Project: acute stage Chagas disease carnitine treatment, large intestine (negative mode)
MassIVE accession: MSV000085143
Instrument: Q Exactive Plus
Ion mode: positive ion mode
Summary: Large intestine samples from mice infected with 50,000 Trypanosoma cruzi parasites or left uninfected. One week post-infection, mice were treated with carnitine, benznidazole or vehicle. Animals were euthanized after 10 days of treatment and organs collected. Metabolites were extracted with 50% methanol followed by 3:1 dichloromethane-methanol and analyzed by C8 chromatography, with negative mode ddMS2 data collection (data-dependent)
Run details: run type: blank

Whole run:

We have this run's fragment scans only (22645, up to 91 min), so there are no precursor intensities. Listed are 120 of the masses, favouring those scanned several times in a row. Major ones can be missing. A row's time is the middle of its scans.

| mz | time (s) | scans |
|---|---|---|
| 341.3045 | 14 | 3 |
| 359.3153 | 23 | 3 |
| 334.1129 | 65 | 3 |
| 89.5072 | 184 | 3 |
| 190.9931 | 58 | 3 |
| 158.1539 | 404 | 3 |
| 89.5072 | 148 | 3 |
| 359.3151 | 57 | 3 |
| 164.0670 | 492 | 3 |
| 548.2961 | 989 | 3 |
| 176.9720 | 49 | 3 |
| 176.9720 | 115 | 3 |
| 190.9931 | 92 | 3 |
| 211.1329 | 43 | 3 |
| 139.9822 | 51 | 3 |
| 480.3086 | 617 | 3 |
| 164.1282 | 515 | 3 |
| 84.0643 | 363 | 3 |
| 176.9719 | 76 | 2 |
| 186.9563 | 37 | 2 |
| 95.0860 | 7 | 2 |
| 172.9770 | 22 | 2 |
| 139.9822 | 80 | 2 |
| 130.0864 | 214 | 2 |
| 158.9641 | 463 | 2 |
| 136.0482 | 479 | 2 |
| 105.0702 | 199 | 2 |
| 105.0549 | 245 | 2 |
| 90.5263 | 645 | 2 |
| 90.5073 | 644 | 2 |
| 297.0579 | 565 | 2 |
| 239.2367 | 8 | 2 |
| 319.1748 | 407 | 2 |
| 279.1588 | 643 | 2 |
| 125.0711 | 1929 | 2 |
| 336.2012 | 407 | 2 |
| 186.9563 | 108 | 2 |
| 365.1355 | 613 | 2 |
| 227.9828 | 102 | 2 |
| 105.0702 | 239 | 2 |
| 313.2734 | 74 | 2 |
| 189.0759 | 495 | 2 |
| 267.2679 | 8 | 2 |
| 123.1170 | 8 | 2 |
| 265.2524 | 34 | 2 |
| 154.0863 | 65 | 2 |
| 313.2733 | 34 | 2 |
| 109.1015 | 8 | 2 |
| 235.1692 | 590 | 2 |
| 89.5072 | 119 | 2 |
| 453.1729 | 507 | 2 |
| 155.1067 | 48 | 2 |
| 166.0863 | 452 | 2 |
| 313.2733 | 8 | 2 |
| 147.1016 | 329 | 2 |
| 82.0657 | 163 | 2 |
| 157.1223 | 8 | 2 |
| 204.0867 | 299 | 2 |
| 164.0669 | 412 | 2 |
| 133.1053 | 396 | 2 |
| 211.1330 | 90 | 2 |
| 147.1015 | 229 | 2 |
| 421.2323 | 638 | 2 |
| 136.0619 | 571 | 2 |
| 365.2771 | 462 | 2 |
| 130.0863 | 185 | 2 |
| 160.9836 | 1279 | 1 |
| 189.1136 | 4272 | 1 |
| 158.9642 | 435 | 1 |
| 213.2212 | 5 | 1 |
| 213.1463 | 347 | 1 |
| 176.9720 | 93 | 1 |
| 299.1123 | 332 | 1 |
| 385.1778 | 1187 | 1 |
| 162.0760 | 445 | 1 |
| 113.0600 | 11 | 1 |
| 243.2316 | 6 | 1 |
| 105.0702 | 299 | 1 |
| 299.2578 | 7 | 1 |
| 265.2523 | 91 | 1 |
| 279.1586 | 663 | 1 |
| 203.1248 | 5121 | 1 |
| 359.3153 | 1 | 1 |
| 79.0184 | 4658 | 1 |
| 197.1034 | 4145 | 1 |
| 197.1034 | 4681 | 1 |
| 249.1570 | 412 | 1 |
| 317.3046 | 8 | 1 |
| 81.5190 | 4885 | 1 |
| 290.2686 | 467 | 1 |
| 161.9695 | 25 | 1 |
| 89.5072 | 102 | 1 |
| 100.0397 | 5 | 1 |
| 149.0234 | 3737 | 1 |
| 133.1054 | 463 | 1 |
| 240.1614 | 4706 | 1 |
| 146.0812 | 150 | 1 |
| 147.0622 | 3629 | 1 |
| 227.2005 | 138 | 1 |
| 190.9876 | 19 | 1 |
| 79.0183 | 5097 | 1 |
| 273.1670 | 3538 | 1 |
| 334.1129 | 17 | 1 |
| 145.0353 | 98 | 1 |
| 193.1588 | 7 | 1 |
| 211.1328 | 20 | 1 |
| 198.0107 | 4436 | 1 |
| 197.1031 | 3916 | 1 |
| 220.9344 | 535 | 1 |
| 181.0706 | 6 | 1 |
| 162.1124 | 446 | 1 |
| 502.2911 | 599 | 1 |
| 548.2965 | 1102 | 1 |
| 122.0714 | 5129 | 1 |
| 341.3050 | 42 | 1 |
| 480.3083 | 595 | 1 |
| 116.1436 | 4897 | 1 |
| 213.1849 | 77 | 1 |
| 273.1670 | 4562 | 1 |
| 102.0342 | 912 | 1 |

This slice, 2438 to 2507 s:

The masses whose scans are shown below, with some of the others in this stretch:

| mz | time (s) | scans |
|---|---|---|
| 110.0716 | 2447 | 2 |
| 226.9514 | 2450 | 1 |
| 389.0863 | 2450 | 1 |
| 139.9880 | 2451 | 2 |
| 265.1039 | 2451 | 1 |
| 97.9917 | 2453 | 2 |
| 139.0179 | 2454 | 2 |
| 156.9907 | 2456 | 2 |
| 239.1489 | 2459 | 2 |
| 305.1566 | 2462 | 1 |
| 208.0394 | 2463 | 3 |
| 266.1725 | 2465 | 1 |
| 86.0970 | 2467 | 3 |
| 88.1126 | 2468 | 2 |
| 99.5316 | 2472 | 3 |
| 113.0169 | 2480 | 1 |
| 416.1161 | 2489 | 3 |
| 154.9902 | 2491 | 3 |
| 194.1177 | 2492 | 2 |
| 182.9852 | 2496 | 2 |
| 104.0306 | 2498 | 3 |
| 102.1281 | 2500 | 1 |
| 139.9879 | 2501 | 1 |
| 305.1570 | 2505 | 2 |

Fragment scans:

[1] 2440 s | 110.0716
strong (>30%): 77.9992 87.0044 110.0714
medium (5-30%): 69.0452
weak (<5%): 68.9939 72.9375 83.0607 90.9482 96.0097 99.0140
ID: Best ion formula, uncertain: C5H8N3+. This spectrum alone may not be enough to confirm it. Much of the strong signal is not assigned to this ion.

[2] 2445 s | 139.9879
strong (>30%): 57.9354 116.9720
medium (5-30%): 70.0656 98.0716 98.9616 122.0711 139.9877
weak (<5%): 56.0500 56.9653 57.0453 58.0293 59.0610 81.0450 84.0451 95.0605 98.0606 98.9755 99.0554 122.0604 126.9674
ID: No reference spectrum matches. No confident formula.

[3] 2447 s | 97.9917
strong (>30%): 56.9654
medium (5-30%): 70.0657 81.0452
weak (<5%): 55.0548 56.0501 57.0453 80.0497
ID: Likely inorganic or metal-containing ion.

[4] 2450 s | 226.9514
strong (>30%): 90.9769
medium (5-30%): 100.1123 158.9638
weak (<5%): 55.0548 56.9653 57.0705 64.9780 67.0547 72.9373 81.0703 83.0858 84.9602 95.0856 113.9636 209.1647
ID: Likely salt cluster ion.

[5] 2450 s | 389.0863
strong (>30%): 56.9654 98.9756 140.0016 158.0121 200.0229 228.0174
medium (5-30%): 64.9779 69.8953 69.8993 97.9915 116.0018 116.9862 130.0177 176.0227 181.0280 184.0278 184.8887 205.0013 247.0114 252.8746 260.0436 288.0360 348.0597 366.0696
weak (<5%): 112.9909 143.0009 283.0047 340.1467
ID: Reads as calcium adduct ion (CaC13H21N2O9+).

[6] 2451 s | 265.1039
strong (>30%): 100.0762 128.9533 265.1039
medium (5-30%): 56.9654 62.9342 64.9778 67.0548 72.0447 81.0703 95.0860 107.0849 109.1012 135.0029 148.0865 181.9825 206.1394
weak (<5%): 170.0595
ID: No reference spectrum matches. No confident formula. Fragments with one fitting formula: 148.0865 C8H10N3+, 109.1012 C8H13+, 81.0703 C6H9+, 72.0447 C3H6NO+.

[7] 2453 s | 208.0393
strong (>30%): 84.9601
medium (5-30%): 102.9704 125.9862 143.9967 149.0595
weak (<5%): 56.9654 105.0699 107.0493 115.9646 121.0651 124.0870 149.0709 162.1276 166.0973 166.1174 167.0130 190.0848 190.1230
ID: Likely inorganic or metal-containing ion.

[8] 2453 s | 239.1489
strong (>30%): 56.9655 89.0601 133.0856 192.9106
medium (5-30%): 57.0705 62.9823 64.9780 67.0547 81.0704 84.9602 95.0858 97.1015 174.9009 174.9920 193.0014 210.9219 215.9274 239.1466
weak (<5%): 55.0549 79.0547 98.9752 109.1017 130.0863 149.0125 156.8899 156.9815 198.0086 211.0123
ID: Fragment formulas: 133.0856 C6H13O3+, 89.0601 C4H9O2+. [M+H]+ of C10H22O6; a weak lead is pentaethylene glycol, OCCOCCOCCOCCOCCO or something close to it.
Structure candidates for C10H22O6 [M+H]+, most likely first:
pentaethylene glycol, OCCOCCOCCOCCOCCO, p=0.31
other, p=0.69

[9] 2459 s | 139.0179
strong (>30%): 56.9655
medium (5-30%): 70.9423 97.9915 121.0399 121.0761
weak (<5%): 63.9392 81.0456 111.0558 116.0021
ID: Reads as calcium adduct ion (CaC4H7N2O+). A better scan would help confirm this.

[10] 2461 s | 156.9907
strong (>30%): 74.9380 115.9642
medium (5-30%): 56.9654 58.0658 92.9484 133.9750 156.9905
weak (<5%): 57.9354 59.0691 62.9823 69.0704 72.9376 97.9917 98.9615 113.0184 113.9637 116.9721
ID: Likely inorganic or metal-containing ion.

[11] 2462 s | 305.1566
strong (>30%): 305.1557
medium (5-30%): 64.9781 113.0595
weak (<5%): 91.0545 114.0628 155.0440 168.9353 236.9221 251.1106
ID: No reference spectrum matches. No confident formula. Fragments with one fitting formula: 113.0595 C6H9O2+, 91.0545 C7H7+.

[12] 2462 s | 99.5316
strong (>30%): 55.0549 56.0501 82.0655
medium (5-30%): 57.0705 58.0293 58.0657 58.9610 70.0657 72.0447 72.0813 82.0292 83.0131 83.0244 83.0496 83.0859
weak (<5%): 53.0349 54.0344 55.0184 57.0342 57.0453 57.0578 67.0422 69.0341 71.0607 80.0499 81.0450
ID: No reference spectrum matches. No confident formula.

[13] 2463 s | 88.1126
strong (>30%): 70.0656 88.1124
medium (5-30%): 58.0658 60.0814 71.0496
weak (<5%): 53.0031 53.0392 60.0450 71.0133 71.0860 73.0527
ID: Assigned product ions: 60.0814 C3H10N+, 58.0658 C3H8N+. Likely formula C5H13N ([M+H]+, ion C5H14N+).

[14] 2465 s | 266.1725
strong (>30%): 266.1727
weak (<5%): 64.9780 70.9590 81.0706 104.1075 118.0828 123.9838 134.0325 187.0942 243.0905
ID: The ion is C13H25NNaO3+. This ion alone may not settle the call.

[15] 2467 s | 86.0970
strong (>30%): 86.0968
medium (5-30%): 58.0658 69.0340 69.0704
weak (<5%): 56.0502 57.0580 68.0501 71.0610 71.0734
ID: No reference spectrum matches. No confident formula. Mass differences fit NH3 to 69.0704, C2H4 to 58.0658.

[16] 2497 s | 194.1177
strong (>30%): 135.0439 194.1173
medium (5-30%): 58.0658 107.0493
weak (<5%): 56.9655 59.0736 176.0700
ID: Assigned ions: 135.0439 C8H7O2+, 107.0493 C7H7O+, 58.0658 C3H8N+. [M]+ of C11H16NO2; best candidate, uncertain: (4-carboxyphenyl)methyl-trimethylazanium, C[N+](C)(C)Cc1ccc(C(=O)O)cc1.
Structure candidates for C11H16NO2 [M]+, most likely first:
(4-carboxyphenyl)methyl-trimethylazanium, C[N+](C)(C)Cc1ccc(C(=O)O)cc1, p=0.58
(3-carboxyphenyl)methyl-trimethylazanium, C[N+](C)(C)Cc1cccc(C(=O)O)c1, p=0.06
other, p=0.36

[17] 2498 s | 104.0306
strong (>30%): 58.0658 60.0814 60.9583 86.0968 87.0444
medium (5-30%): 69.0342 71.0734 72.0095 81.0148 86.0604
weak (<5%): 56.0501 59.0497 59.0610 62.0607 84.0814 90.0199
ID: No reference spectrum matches. No confident formula.

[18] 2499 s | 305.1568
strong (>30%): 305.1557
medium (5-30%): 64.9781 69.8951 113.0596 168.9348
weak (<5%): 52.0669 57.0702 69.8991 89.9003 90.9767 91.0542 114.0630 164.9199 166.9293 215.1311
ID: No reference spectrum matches. No confident formula. Fragments with one fitting formula: 113.0596 C6H9O2+, 91.0542 C7H7+, 57.0702 C4H9+.

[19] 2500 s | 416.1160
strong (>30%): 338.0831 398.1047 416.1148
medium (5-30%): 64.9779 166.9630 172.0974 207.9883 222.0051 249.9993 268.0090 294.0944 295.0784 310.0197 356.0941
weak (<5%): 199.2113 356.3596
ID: Likely formula C15H23NO11 ([M+Na]+, ion C15H23NNaO11+).

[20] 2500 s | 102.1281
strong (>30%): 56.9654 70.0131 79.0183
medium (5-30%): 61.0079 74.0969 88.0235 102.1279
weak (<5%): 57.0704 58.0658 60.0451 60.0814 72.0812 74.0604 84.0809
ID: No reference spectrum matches. No confident formula. Fragments with one fitting formula: 74.0969 C4H12N+.

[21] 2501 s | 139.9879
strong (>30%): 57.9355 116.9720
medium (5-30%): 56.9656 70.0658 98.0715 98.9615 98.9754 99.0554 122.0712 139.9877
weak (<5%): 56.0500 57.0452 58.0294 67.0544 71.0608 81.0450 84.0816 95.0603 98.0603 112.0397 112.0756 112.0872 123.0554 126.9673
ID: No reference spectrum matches. No confident formula.

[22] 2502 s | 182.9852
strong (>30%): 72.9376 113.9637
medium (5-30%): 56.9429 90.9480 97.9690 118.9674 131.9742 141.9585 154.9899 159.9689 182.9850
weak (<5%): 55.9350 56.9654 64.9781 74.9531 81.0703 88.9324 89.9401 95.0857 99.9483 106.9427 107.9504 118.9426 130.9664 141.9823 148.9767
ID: Likely inorganic or metal-containing ion.

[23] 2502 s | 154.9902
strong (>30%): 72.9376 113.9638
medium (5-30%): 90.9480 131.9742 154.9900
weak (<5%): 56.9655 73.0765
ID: Likely inorganic or metal-containing ion.

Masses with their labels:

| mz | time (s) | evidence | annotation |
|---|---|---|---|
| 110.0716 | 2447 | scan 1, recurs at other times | tentatively C5H8N3+ (the spectrum may be mixed) (perhaps background, or a peak's tail) |
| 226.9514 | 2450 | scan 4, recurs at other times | probably a salt cluster ion (perhaps background, or a peak's tail) |
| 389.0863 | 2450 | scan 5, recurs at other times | probably a calcium adduct ion (perhaps background, or a peak's tail) |
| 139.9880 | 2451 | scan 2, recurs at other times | unassigned (perhaps background, or a peak's tail) |
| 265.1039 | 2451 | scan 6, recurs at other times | unassigned (perhaps background, or a peak's tail) |
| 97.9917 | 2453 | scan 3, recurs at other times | probably an inorganic or metal-containing ion (perhaps background, or a peak's tail) |
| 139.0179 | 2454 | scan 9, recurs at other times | probably a calcium adduct ion (perhaps background, or a peak's tail) |
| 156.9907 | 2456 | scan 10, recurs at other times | probably an inorganic or metal-containing ion (perhaps background, or a peak's tail) |
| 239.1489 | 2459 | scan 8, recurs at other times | tentatively pentaethylene glycol or an isomer, C10H22O6 [M+H]+, usually a lab contaminant (perhaps background, or a peak's tail) |
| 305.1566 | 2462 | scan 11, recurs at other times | unassigned (perhaps background, or a peak's tail) |
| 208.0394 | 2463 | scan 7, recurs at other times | probably an inorganic or metal-containing ion (perhaps background, or a peak's tail) |
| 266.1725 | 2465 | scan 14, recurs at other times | probably C13H25NNaO3+ (perhaps background, or a peak's tail) |
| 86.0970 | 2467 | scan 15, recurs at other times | unassigned (perhaps background, or a peak's tail) |
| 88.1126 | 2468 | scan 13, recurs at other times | probably C5H13N [M+H]+ (perhaps background, or a peak's tail) |
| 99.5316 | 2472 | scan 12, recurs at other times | unassigned (perhaps background, or a peak's tail) |
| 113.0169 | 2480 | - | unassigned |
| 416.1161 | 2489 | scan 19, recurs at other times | probably C15H23NO11 [M+Na]+ (perhaps background, or a peak's tail) |
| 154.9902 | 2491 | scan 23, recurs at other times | probably an inorganic or metal-containing ion (perhaps background, or a peak's tail) |
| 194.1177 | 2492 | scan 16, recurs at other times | tentatively (4-carboxyphenyl)methyl-trimethylazanium, C11H16NO2 [M]+, usually a lab contaminant (perhaps background, or a peak's tail) |
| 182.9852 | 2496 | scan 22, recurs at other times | probably an inorganic or metal-containing ion (perhaps background, or a peak's tail) |
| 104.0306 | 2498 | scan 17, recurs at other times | unassigned (perhaps background, or a peak's tail) |
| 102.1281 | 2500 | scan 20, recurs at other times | unassigned (perhaps background, or a peak's tail) |
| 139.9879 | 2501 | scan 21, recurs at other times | unassigned (perhaps background, or a peak's tail) |
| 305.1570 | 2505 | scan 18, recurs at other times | unassigned (perhaps background, or a peak's tail) |